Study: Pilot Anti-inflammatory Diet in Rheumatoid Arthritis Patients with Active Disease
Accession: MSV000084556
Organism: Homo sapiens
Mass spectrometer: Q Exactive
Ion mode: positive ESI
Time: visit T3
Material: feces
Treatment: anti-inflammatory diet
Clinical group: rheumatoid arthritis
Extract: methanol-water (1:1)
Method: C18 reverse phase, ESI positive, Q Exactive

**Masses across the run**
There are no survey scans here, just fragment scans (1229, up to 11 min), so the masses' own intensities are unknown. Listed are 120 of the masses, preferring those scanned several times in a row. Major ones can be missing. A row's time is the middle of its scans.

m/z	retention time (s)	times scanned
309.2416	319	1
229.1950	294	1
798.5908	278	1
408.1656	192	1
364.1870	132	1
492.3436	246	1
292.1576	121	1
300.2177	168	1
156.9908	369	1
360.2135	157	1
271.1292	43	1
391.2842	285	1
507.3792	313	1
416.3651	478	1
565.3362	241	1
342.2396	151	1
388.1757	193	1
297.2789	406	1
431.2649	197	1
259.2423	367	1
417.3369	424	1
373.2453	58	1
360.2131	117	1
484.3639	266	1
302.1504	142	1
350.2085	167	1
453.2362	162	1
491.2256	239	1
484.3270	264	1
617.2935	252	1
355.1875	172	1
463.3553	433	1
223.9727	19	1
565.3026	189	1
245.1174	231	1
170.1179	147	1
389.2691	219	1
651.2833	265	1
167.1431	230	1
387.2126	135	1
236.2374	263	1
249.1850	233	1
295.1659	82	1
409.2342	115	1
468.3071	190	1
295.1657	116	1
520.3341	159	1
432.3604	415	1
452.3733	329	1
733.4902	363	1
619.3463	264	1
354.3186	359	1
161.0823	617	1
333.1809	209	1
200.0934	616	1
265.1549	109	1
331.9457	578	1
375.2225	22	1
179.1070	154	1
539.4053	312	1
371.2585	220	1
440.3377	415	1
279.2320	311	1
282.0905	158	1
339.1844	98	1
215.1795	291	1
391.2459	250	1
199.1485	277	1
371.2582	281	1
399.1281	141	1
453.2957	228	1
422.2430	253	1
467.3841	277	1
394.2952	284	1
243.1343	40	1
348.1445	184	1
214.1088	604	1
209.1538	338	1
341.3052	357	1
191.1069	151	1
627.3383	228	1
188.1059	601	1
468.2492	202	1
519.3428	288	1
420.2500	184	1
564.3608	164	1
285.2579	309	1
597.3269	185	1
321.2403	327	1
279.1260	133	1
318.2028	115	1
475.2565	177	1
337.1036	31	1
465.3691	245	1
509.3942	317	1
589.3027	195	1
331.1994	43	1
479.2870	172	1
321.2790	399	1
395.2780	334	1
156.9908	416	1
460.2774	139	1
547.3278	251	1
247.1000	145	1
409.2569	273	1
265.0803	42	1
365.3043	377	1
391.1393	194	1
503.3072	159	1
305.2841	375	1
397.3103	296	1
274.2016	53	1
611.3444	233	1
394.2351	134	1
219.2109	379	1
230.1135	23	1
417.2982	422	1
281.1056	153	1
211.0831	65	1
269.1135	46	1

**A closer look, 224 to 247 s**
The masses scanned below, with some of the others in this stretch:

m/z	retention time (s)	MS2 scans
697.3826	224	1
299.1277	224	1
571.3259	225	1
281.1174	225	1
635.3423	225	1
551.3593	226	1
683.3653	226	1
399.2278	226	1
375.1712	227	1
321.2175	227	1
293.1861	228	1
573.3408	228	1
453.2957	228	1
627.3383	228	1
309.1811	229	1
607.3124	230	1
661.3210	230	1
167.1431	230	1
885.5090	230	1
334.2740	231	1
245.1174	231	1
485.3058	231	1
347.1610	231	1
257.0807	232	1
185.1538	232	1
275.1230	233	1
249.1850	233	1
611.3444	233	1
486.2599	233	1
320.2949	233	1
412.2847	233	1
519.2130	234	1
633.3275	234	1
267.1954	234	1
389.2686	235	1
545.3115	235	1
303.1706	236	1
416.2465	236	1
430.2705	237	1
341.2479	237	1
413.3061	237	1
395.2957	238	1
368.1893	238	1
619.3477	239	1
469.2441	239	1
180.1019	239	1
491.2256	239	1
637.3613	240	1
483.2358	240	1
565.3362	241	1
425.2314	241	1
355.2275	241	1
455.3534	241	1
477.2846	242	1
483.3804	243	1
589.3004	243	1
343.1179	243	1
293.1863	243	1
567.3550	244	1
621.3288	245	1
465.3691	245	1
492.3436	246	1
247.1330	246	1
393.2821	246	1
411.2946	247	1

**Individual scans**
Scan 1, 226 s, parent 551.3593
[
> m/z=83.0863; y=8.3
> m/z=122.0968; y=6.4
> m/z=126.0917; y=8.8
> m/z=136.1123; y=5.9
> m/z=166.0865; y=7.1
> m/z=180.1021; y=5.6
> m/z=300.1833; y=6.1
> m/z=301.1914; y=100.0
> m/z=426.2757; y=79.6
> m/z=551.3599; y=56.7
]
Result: Best ion formula, uncertain: C32H47N4O4+. (p = 0.50).
Peak assignments:
551.3599 C32H47N4O4+ (precursor)
426.2757 C25H36N3O3+
301.1914 C18H25N2O2+
180.1021 C10H14NO2+
166.0865 C9H12NO2+
136.1123 C9H14N+
126.0917 C7H12NO+
122.0968 C8H12N+
83.0863 C6H11+

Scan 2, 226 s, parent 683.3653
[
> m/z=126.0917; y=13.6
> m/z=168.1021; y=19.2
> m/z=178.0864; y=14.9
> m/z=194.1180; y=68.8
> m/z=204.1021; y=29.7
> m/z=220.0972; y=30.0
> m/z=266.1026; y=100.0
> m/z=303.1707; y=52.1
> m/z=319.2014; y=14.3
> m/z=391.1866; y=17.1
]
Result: Low-mass fragments fit 126.0917 C7H12NO+. No formula scored well. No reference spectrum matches.

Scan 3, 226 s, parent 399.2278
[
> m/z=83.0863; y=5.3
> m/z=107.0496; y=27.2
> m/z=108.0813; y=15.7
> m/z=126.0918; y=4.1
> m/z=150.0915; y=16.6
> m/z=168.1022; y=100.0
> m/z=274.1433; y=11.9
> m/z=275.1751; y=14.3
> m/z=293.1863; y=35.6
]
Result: Ion C23H31N2O4+, likely [M+H]+ of C23H30N2O4; structure open. (p = 0.84).
Peak assignments:
293.1863 C16H25N2O3+
168.1022 C9H14NO2+
150.0915 C9H12NO+
126.0918 C7H12NO+
108.0813 C7H10N+
107.0496 C7H7O+
83.0863 C6H11+

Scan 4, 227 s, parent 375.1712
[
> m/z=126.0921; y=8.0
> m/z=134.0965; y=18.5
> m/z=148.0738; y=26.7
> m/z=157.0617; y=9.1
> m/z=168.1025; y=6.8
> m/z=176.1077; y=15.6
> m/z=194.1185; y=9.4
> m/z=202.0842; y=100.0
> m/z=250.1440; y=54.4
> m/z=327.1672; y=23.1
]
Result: Low-mass fragments fit 157.0617 C6H9N2O3+, 134.0965 C9H12N+, 126.0921 C7H12NO+. No formula scored well. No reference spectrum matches.

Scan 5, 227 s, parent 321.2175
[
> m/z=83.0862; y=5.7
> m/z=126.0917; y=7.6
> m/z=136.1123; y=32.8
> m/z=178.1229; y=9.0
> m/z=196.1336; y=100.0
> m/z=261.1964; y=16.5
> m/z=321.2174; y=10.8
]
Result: Best ion formula, uncertain: C18H29N2O3+. (p = 0.81).
Peak assignments:
321.2174 C18H29N2O3+ (precursor)
261.1964 C16H25N2O+
196.1336 C11H18NO2+
178.1229 C11H16NO+
136.1123 C9H14N+
126.0917 C7H12NO+
83.0862 C6H11+

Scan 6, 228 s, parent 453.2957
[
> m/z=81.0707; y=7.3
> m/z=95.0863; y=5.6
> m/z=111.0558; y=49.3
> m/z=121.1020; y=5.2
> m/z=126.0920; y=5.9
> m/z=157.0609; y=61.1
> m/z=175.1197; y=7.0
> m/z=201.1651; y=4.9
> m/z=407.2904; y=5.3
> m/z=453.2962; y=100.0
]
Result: Low-mass fragments fit 157.0609 C6H9N2O3+, 126.0920 C7H12NO+, 121.1020 C9H13+, 111.0558 C5H7N2O+, 95.0863 C7H11+, 81.0707 C6H9+. No formula scored well. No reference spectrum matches.

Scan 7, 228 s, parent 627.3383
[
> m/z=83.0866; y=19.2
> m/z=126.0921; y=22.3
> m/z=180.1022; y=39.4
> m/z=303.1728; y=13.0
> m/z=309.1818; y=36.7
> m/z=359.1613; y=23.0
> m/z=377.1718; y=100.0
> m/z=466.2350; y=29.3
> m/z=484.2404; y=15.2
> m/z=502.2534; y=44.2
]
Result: Ion C33H47N4O8+, likely [M+H]+ of C33H46N4O8; structure open. (p = 0.92). Class: Tetrapyrroles and derivatives.
Peak assignments:
466.2350 C26H32N3O5+
377.1718 C19H25N2O6+
359.1613 C19H23N2O5+
309.1818 C16H25N2O4+
303.1728 C20H21N3+•
180.1022 C10H14NO2+
126.0921 C7H12NO+
83.0866 C6H11+

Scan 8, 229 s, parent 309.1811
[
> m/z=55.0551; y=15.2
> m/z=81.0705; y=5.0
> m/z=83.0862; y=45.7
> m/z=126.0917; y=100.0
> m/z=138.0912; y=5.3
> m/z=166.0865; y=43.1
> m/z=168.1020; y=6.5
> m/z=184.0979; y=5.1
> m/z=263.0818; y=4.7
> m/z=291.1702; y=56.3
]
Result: Best ion formula, uncertain: C16H25N2O4+. The call may need more than this one scan. (p = 0.72).
Peak assignments:
291.1702 C16H23N2O3+
184.0979 C9H14NO3+
168.1020 C9H14NO2+
166.0865 C9H12NO2+
138.0912 C8H12NO+
126.0917 C7H12NO+
83.0862 C6H11+
81.0705 C6H9+
55.0551 C4H7+

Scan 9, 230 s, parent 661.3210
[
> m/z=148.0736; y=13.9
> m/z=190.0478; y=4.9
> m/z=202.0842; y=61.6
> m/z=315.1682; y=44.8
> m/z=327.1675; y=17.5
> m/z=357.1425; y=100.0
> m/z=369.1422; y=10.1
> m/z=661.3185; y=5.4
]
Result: Best ion formula, uncertain: C34H46N4NaO8+. (p = 0.70). Class: Tetrapyrroles and derivatives.
Peak assignments:
661.3185 C34H46N4NaO8+ (precursor)
327.1675 C14H23N4O5+
202.0842 C10H13NNaO2+
190.0478 C8H9NNaO3+
148.0736 C7H11NNaO+

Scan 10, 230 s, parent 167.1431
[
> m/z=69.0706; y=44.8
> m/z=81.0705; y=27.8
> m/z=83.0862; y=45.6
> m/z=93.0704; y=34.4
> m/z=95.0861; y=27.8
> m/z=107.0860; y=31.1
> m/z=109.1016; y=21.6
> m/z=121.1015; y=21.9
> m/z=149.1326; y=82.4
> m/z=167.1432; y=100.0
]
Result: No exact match. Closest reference: 12-Hydroxy lauric acid, O=C(O)CCCCCCCCCCCO ([M+H-2H2O]+ 181.1587), shifted by -14.0157 (-CH2). That gives C11H19O+.
Peak assignments:
167.1432 C11H19O+ (precursor)
149.1326 C11H17+
121.1015 C9H13+
109.1016 C8H13+
107.0860 C8H11+
95.0861 C7H11+
93.0704 C7H9+
83.0862 C6H11+
81.0705 C6H9+
69.0706 C5H9+

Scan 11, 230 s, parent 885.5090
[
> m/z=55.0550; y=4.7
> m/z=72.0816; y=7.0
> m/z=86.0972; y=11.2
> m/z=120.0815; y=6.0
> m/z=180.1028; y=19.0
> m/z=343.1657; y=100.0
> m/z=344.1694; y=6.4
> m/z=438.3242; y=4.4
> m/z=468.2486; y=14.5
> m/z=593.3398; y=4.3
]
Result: Low-mass fragments fit 120.0815 C8H10N+, 86.0972 C5H12N+, 72.0816 C4H10N+. No formula scored well. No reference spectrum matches.

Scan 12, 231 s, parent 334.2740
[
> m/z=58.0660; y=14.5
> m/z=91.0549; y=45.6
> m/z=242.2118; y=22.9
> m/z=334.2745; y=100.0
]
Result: Ion C21H36NO2+, likely [M]+ of C21H36NO2; structure open. (p = 0.98). Class: Benzene and substituted derivatives.
Candidates for C21H36NO2 [M]+, with the chance of each:
C[N+](C)(CCCCCCCCCCCC(=O)O)Cc1ccccc1 (in silico): 20%
none of these: 80%
Peak assignments:
334.2745 C21H36NO2+ (precursor)
242.2118 C14H28NO2+
91.0549 C7H7+
58.0660 C3H8N+

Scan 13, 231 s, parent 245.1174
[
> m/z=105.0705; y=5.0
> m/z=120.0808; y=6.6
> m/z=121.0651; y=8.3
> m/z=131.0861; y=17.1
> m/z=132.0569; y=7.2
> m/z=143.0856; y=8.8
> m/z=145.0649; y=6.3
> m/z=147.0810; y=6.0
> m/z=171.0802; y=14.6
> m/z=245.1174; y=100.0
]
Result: Low-mass fragments fit 143.0856 C11H11+, 131.0861 C10H11+, 121.0651 C8H9O+, 120.0808 C8H10N+, 105.0705 C8H9+. Often a marker: 120.0808 (phenylalanine immonium); isomers are possible. No formula scored well. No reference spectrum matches.

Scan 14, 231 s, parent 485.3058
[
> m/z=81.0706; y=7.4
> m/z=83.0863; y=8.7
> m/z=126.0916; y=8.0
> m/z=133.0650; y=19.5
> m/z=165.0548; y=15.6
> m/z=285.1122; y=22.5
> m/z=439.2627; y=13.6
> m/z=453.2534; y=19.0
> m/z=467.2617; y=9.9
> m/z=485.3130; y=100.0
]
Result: Low-mass fragments fit 126.0916 C7H12NO+, 83.0863 C6H11+, 81.0706 C6H9+. No formula scored well. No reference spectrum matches.

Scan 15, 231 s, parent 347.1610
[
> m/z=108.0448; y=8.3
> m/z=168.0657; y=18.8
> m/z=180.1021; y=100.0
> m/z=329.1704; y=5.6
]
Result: Best ion formula, uncertain: C18H23N2O5+. A better scan would help confirm this. (p = 0.57).
Peak assignments:
180.1021 C10H14NO2+
168.0657 C8H10NO3+
108.0448 C6H6NO+

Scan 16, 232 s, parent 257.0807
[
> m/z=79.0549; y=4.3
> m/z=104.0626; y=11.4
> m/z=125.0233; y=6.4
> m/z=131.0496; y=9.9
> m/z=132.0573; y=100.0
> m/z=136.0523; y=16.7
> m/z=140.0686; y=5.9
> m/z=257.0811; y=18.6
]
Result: Best ion formula, uncertain: C15H13O4+. (p = 0.64).
Peak assignments:
257.0811 C15H13O4+ (precursor)
136.0523 C8H8O2+•
132.0573 C9H8O+•
131.0496 C9H7O+
125.0233 C6H5O3+
104.0626 C8H8+•
79.0549 C6H7+

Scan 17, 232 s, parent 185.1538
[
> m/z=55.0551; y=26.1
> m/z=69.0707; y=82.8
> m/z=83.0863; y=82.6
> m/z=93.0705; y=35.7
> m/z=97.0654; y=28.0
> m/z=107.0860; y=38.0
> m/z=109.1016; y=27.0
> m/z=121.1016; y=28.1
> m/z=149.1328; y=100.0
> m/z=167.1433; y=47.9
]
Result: [M+H]+ of C11H20O2; probably delta-Undecalactone, CCCCCCC1CCCC(=O)O1 or a near isomer. (p = 0.80).
Candidates, with the chance of each:
delta-Undecalactone, CCCCCCC1CCCC(=O)O1 as [M+H]+: 16%
11-hydroxyundecanoic acid, O=C(O)CCCCCCCCCCO as [M+H-H2O]+: 6%
CCCCCCC1(C)CCC(=O)O1 as [M+H]+: 4%
none of these: 74%
Peak assignments:
167.1433 C11H19O+
149.1328 C11H17+
121.1016 C9H13+
109.1016 C8H13+
107.0860 C8H11+
97.0654 C6H9O+
93.0705 C7H9+
83.0863 C6H11+
69.0707 C5H9+
55.0551 C4H7+

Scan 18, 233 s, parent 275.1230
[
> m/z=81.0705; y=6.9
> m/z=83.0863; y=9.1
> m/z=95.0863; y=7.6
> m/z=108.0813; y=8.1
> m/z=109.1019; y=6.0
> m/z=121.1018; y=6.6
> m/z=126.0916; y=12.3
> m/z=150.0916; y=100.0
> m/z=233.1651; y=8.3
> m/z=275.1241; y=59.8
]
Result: Low-mass fragments fit 150.0916 C9H12NO+, 126.0916 C7H12NO+, 121.1018 C9H13+, 109.1019 C8H13+, 108.0813 C7H10N+, 95.0863 C7H11+, 83.0863 C6H11+, 81.0705 C6H9+. Formula candidates: C11H19N2O6+ 0.17. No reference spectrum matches.

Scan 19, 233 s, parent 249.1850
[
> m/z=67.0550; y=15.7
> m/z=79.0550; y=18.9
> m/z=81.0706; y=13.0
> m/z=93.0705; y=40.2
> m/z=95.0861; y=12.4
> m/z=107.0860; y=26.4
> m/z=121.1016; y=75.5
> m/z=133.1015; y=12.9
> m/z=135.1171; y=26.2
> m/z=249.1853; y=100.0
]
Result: Ion formula C16H25O2+; adduct and structure open. (p = 1.00).
Peak assignments:
249.1853 C16H25O2+ (precursor)
135.1171 C10H15+
133.1015 C10H13+
121.1016 C9H13+
107.0860 C8H11+
95.0861 C7H11+
93.0705 C7H9+
81.0706 C6H9+
79.0550 C6H7+
67.0550 C5H7+

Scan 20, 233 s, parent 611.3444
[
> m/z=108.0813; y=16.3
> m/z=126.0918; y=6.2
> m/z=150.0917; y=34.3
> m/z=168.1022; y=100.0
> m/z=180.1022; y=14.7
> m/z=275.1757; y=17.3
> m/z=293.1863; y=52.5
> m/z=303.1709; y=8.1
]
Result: Best ion formula, uncertain: C33H47N4O7+. (p = 0.85). Class: Tetrapyrroles and derivatives.
Peak assignments:
303.1709 C17H23N2O3+
293.1863 C16H25N2O3+
275.1757 C16H23N2O2+
180.1022 C10H14NO2+
168.1022 C9H14NO2+
150.0917 C9H12NO+
126.0918 C7H12NO+
108.0813 C7H10N+

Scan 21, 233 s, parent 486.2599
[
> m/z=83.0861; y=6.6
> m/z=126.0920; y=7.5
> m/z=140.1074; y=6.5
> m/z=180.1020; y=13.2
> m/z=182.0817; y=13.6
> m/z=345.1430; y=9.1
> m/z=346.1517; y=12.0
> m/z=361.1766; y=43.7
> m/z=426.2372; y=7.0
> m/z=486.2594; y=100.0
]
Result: Best ion formula, uncertain: C26H36N3O6+. (p = 0.72).
Peak assignments:
486.2594 C26H36N3O6+ (precursor)
361.1766 C19H25N2O5+
182.0817 C9H12NO3+
180.1020 C10H14NO2+
140.1074 C8H14NO+
126.0920 C7H12NO+
83.0861 C6H11+

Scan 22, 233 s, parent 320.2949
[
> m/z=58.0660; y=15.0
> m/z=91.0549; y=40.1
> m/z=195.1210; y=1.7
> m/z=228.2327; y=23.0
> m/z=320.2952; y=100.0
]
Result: Ion C21H38NO+, likely [M]+ of C21H38NO; structure open. (p = 0.94). Class: Benzene and substituted derivatives.
Peak assignments:
320.2952 C21H38NO+ (precursor)
228.2327 C14H30NO+
91.0549 C7H7+
58.0660 C3H8N+

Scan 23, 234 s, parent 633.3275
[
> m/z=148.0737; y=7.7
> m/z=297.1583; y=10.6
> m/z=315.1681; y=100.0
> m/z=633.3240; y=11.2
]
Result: Ion C33H46N4NaO7+, likely [M+Na]+ of C33H46N4O7; structure open. (p = 0.79). Class: Tetrapyrroles and derivatives. This ion alone may not settle the call.
Peak assignments:
633.3240 C33H46N4NaO7+ (precursor)
297.1583 C16H22N2NaO2+
148.0737 C7H11NNaO+

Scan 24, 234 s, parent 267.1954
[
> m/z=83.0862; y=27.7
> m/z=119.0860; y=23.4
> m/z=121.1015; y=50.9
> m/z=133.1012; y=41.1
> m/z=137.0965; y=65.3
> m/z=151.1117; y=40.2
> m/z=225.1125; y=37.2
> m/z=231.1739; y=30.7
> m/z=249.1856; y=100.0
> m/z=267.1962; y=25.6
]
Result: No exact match. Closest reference: FA 18:2;O3 ([M+H-2H2O]+ 293.2111), shifted by -26.0157 (-C2H2). Ion formula C16H27O3+. The link is tentative.
Peak assignments:
267.1962 C16H27O3+ (precursor)
249.1856 C16H25O2+
151.1117 C10H15O+
137.0965 C9H13O+
133.1012 C10H13+
121.1015 C9H13+
119.0860 C9H11+
83.0862 C6H11+

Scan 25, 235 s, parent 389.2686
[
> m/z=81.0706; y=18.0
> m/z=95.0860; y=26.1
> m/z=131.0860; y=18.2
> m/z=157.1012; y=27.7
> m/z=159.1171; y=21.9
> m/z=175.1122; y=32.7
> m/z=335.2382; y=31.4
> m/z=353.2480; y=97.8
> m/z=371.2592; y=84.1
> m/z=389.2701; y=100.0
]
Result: Ion C24H37O4+, likely [M+H-2H2O]+ of C24H40O6; structure open. (p = 0.82). Class: Steroids and steroid derivatives.
Candidates, with the chance of each:
3beta,7alpha,12alpha-Trihydroxychol-5-en-24-oic Acid, CC(CCC(=O)O)C1CCC2C3C(O)C=C4CC(O)CCC4(C)C3CC(O)C12C as [M+H-H2O]+: 11%
CC(CCC(=O)O)C1CCC2C3C(O)C(O)C4CC(O)CCC4(C)C3CC(O)C12C as [M+H-2H2O]+: 5%
CC(CCC(=O)O)C1CCC2C3C(=O)C(O)C4CC(O)CCC4(C)C3CCC12C as [M+H-H2O]+: 4%
none of these: 80%
Peak assignments:
389.2701 C24H37O4+ (precursor)
371.2592 C24H35O3+
353.2480 C24H33O2+
335.2382 C24H31O+
175.1122 C12H15O+
159.1171 C12H15+
157.1012 C12H13+
131.0860 C10H11+
95.0860 C7H11+
81.0706 C6H9+

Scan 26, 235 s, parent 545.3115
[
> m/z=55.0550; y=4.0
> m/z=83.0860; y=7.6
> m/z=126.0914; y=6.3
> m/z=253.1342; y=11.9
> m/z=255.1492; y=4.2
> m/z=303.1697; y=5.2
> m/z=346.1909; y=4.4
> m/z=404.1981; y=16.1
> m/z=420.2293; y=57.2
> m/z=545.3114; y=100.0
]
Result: Low-mass fragments fit 126.0914 C7H12NO+, 83.0860 C6H11+, 55.0550 C4H7+. No formula scored well. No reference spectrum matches.

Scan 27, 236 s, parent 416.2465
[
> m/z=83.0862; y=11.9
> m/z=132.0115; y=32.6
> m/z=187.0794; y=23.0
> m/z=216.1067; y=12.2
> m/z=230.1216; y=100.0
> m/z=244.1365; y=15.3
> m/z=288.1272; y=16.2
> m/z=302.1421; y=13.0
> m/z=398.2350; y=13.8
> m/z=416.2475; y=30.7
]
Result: Level 4: C21H37NO5S | [M+H]+.
Peak assignments:
416.2475 C21H38NO5S+ (precursor)
302.1421 C14H24NO4S+
288.1272 C13H22NO4S+
244.1365 C12H22NO2S+
230.1216 C11H20NO2S+
216.1067 C10H18NO2S+
187.0794 C9H15O2S+
132.0115 C4H6NO2S+
83.0862 C6H11+

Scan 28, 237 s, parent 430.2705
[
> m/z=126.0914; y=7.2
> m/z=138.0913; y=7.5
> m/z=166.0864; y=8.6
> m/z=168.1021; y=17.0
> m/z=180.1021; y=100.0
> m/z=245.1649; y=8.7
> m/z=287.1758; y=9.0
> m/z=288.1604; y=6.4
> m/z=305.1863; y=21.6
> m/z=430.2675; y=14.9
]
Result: Ion formula C24H36N3O4+; adduct and structure open. (p = 0.96).
Peak assignments:
430.2675 C24H36N3O4+ (precursor)
305.1863 C17H25N2O3+
288.1604 C17H22NO3+
287.1758 C17H23N2O2+
245.1649 C15H21N2O+
180.1021 C10H14NO2+
168.1021 C9H14NO2+
166.0864 C9H12NO2+
138.0913 C8H12NO+
126.0914 C7H12NO+

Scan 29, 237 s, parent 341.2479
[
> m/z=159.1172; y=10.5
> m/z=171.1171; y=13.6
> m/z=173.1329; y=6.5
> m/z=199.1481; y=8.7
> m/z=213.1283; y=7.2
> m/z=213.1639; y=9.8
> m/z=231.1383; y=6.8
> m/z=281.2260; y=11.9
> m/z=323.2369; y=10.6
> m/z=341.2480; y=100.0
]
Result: Ion C23H33O2+, likely [M+H-2H2O]+ of C23H36O4; structure open. (p = 0.85). Class: Steroids and steroid derivatives.
Candidates for C23H36O4 [M+H-2H2O]+, with the chance of each:
CC(CC(=O)O)C1CCC2C3C=CC4CC(O)CCC4(C)C3CC(O)C12C: 8%
CC(CC(=O)O)C1C=CC2C3C(O)CC4CC(O)CCC4(C)C3CCC12C (in silico): 3%
none of these: 89%
Peak assignments:
341.2480 C23H33O2+ (precursor)
323.2369 C23H31O+
231.1383 C15H19O2+
213.1639 C16H21+
213.1283 C15H17O+
199.1481 C15H19+
173.1329 C13H17+
171.1171 C13H15+
159.1172 C12H15+

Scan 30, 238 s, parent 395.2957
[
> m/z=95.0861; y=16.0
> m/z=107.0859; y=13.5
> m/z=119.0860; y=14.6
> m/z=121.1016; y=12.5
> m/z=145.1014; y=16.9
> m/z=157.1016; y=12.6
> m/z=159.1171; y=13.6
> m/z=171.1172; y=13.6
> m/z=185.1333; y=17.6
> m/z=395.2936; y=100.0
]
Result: Low-mass fragments fit 171.1172 C13H15+, 159.1171 C12H15+, 157.1016 C12H13+, 145.1014 C11H13+, 121.1016 C9H13+, 119.0860 C9H11+, 107.0859 C8H11+, 95.0861 C7H11+. No formula scored well. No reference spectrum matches.

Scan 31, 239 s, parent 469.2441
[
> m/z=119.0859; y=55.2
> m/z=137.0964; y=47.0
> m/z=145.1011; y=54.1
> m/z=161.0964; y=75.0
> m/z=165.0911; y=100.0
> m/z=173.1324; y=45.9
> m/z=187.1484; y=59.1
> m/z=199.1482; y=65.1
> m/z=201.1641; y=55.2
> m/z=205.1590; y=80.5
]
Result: Low-mass fragments fit 173.1324 C13H17+, 145.1011 C11H13+, 137.0964 C9H13O+, 119.0859 C9H11+. No formula scored well. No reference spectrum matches.

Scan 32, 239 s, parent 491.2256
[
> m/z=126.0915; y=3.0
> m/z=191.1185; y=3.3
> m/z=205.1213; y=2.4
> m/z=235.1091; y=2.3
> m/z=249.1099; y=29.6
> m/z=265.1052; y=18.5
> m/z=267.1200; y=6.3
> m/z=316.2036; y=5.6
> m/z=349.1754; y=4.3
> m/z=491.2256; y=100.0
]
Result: Best ion formula, uncertain: C24H36NaO9+. This ion alone may not settle the call. (p = 0.79).
Peak assignments:
491.2256 C24H36NaO9+ (precursor)
316.2036 C20H28O3+•
265.1052 C12H18NaO5+
249.1099 C12H18NaO4+
235.1091 C15H16NaO+
205.1213 C11H18NaO2+

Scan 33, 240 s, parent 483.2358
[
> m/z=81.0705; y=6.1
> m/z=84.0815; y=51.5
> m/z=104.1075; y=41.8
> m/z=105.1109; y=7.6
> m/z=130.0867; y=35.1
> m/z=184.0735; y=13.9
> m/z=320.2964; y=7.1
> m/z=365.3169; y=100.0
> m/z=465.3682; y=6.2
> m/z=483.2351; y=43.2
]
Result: Low-mass fragments fit 130.0867 C6H12NO2+, 104.1075 C5H14NO+, 84.0815 C5H10N+, 81.0705 C6H9+. Often a marker: 104.1075 (choline), 84.0815 (lysine or pipecolate immonium); isomers are possible. No formula scored well. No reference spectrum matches.

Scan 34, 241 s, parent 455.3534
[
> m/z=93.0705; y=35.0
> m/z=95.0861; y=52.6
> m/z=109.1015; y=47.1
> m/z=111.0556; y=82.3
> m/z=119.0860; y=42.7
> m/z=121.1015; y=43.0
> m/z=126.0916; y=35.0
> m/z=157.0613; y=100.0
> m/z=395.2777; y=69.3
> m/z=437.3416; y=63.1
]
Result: Ion formula C30H47O3+; adduct and structure open. (p = 0.97).
Candidates for C30H46O3 [M+H]+, with the chance of each:
Betulonic acid, C=C(C)C1CCC2(C(=O)O)CCC3(C)C(CCC4C5(C)CCC(=O)C(C)(C)C5CCC43C)C12: 7%
CC1(C)CCC23CCC4(C)C(CCC5C6(C)CCC(=O)C(C)(C)C6CCC54C)C2C1OC3=O: 5%
Mangiferonic acid, CC(=CCCC(C)C1CCC2(C)C3CCC4C(C)(C)C(=O)CCC45CC35CCC12C)C(=O)O: 3%
none of these: 85%
Peak assignments:
437.3416 C30H45O2+
121.1015 C9H13+
119.0860 C9H11+
109.1015 C8H13+
95.0861 C7H11+
93.0705 C7H9+

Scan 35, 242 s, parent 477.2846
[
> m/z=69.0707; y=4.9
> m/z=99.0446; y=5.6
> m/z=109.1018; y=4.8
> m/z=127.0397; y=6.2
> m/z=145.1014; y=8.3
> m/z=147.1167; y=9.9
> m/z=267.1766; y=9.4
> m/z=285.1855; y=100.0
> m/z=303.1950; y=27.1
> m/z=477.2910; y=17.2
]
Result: Ion C27H41O7+, likely [M+H]+ of C27H40O7; structure open. (p = 0.83). Class: Steroids and steroid derivatives.
Peak assignments:
477.2910 C27H41O7+ (precursor)
285.1855 C19H25O2+
147.1167 C11H15+
145.1014 C11H13+
127.0397 C6H7O3+
109.1018 C8H13+
99.0446 C5H7O2+
69.0707 C5H9+

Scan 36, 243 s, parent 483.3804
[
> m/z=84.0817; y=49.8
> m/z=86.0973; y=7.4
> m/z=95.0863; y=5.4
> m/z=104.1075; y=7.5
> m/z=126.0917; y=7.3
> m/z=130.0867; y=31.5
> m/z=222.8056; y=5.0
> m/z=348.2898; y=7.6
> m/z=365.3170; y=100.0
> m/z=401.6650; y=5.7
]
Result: Best ion formula, uncertain: C27H51N2O5+. This ion alone may not settle the call. (p = 0.60).
Peak assignments:
365.3170 C22H41N2O2+
348.2898 C22H38NO2+
130.0867 C6H12NO2+
126.0917 C7H12NO+
104.1075 C5H14NO+
95.0863 C7H11+
86.0973 C5H12N+
84.0817 C5H10N+

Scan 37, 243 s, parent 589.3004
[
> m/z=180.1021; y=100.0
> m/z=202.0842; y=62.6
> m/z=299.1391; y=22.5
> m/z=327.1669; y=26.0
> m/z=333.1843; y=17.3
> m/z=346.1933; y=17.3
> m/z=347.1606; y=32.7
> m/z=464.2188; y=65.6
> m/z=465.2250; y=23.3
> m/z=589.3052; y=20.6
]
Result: Best ion formula, uncertain: C31H42N4NaO6+. (p = 0.56).
Candidates for C31H42N4O6 [M+Na]+, with the chance of each:
CC1CN(C(C)CO)C(=O)c2cc(NC(=O)NC3CCCCC3)ccc2OC1CN(C)Cc1ccc2c(c1)OCO2: 8%
CC1CN(C(C)CO)C(=O)c2cccc(NC(=O)NC3CCCCC3)c2OC1CN(C)Cc1ccc(C(=O)O)cc1: 5%
none of these: 87%
Peak assignments:
589.3052 C31H42N4NaO6+ (precursor)
347.1606 C18H23N2O5+
346.1933 C22H24N3O+
333.1843 C21H26NaO2+
327.1669 C14H23N4O5+
299.1391 C17H19N2O3+
202.0842 C10H13NNaO2+
180.1021 C10H14NO2+

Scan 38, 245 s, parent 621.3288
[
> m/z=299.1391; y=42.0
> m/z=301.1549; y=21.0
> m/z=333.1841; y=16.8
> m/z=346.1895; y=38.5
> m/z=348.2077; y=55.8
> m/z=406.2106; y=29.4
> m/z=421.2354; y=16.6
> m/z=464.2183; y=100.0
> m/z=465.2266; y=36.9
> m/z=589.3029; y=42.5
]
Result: Ion C34H45N4O7+, likely [M+H]+ of C34H44N4O7; structure open. (p = 0.74).
Peak assignments:
589.3029 C33H41N4O6+
465.2266 C26H31N3O5+•
464.2183 C26H30N3O5+
421.2354 C22H33N2O6+
406.2106 C21H30N2O6+•
348.2077 C22H26N3O+
346.1895 C19H26N2O4+•
333.1841 C21H23N3O+•
301.1549 C17H21N2O3+
299.1391 C17H19N2O3+

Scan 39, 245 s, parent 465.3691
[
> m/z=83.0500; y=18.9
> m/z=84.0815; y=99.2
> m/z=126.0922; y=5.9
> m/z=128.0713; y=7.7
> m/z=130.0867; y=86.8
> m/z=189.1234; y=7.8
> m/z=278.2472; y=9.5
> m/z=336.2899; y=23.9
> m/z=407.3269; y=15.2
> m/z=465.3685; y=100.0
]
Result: Ion C27H49N2O4+, likely [M+H]+ of C27H48N2O4; structure open. (p = 0.75). Class: Carboxylic acids and derivatives.
Peak assignments:
465.3685 C27H49N2O4+ (precursor)
407.3269 C24H43N2O3+
336.2899 C21H38NO2+
189.1234 C8H17N2O3+
130.0867 C6H12NO2+
128.0713 C6H10NO2+
126.0922 C7H12NO+
84.0815 C5H10N+
83.0500 C5H7O+

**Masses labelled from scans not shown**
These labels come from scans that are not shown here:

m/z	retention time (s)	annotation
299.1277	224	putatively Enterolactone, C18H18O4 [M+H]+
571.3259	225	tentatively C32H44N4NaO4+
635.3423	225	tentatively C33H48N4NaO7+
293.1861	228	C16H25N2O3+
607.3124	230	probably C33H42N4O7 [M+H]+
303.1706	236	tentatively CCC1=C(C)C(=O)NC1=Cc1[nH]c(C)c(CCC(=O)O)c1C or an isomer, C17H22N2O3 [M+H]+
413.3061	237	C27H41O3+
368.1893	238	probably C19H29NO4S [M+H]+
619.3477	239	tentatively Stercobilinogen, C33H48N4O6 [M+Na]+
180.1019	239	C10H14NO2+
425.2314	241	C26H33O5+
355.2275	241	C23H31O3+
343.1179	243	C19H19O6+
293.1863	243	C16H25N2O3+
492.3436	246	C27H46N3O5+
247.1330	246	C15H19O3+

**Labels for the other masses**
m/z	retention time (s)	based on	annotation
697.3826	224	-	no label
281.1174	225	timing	probably [M+H-H2O]+ of the molecule that gives 299.1277 (putatively Enterolactone)
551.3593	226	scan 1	tentatively C32H47N4O4+
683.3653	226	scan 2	no label
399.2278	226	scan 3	probably C23H30N2O4 [M+H]+
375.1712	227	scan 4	no label
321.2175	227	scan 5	tentatively C18H29N2O3+
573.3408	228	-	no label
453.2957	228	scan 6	no label
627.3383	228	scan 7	probably C33H46N4O8 [M+H]+
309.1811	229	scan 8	tentatively C16H25N2O4+
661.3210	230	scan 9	tentatively C34H46N4NaO8+
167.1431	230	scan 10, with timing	probably [M+H-H2O]+ of the molecule that gives 185.1538 (likely delta-Undecalactone or an isomer)
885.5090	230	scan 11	no label
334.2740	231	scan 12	probably C21H36NO2 [M]+
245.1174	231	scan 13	no label
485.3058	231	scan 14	no label
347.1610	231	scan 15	tentatively C18H23N2O5+
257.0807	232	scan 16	tentatively C15H13O4+
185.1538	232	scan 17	likely delta-Undecalactone or an isomer, C11H20O2 [M+H]+
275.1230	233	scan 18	no label
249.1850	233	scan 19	C16H25O2+
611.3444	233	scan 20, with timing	probably [M+H]+ of the molecule that gives 633.3275 (C33H46N4O7)
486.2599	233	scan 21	tentatively C26H36N3O6+
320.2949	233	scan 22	probably C21H38NO [M]+
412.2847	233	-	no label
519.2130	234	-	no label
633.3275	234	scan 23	probably C33H46N4O7 [M+Na]+
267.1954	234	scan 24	C16H27O3+
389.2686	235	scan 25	probably C24H40O6 [M+H-2H2O]+
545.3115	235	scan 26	no label
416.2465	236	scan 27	probably C21H37NO5S [M+H]+
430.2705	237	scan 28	C24H36N3O4+
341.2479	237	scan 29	probably C23H36O4 [M+H-2H2O]+
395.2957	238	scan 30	no label
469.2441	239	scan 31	no label
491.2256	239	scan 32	tentatively C24H36NaO9+
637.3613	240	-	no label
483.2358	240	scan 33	no label
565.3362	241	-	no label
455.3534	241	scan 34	C30H47O3+
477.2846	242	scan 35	probably C27H40O7 [M+H]+
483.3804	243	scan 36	tentatively C27H51N2O5+
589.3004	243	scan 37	tentatively C31H42N4NaO6+
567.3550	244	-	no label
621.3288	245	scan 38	probably C34H44N4O7 [M+H]+
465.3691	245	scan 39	probably C27H48N2O4 [M+H]+
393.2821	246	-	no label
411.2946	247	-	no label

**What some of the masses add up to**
- At 224 s, 2 masses probably come from one molecule, putatively Enterolactone (C18H18O4): 299.1277 [M+H]+ and 281.1174 [M+H-H2O]+.
- At 232 s, 2 masses probably come from one molecule, likely delta-Undecalactone or an isomer (C11H20O2): 185.1538 [M+H]+ and 167.1431 [M+H-H2O]+.
- At 234 s, 2 masses probably come from one molecule, C33H46N4O7: 633.3275 [M+Na]+ and 611.3444 [M+H]+.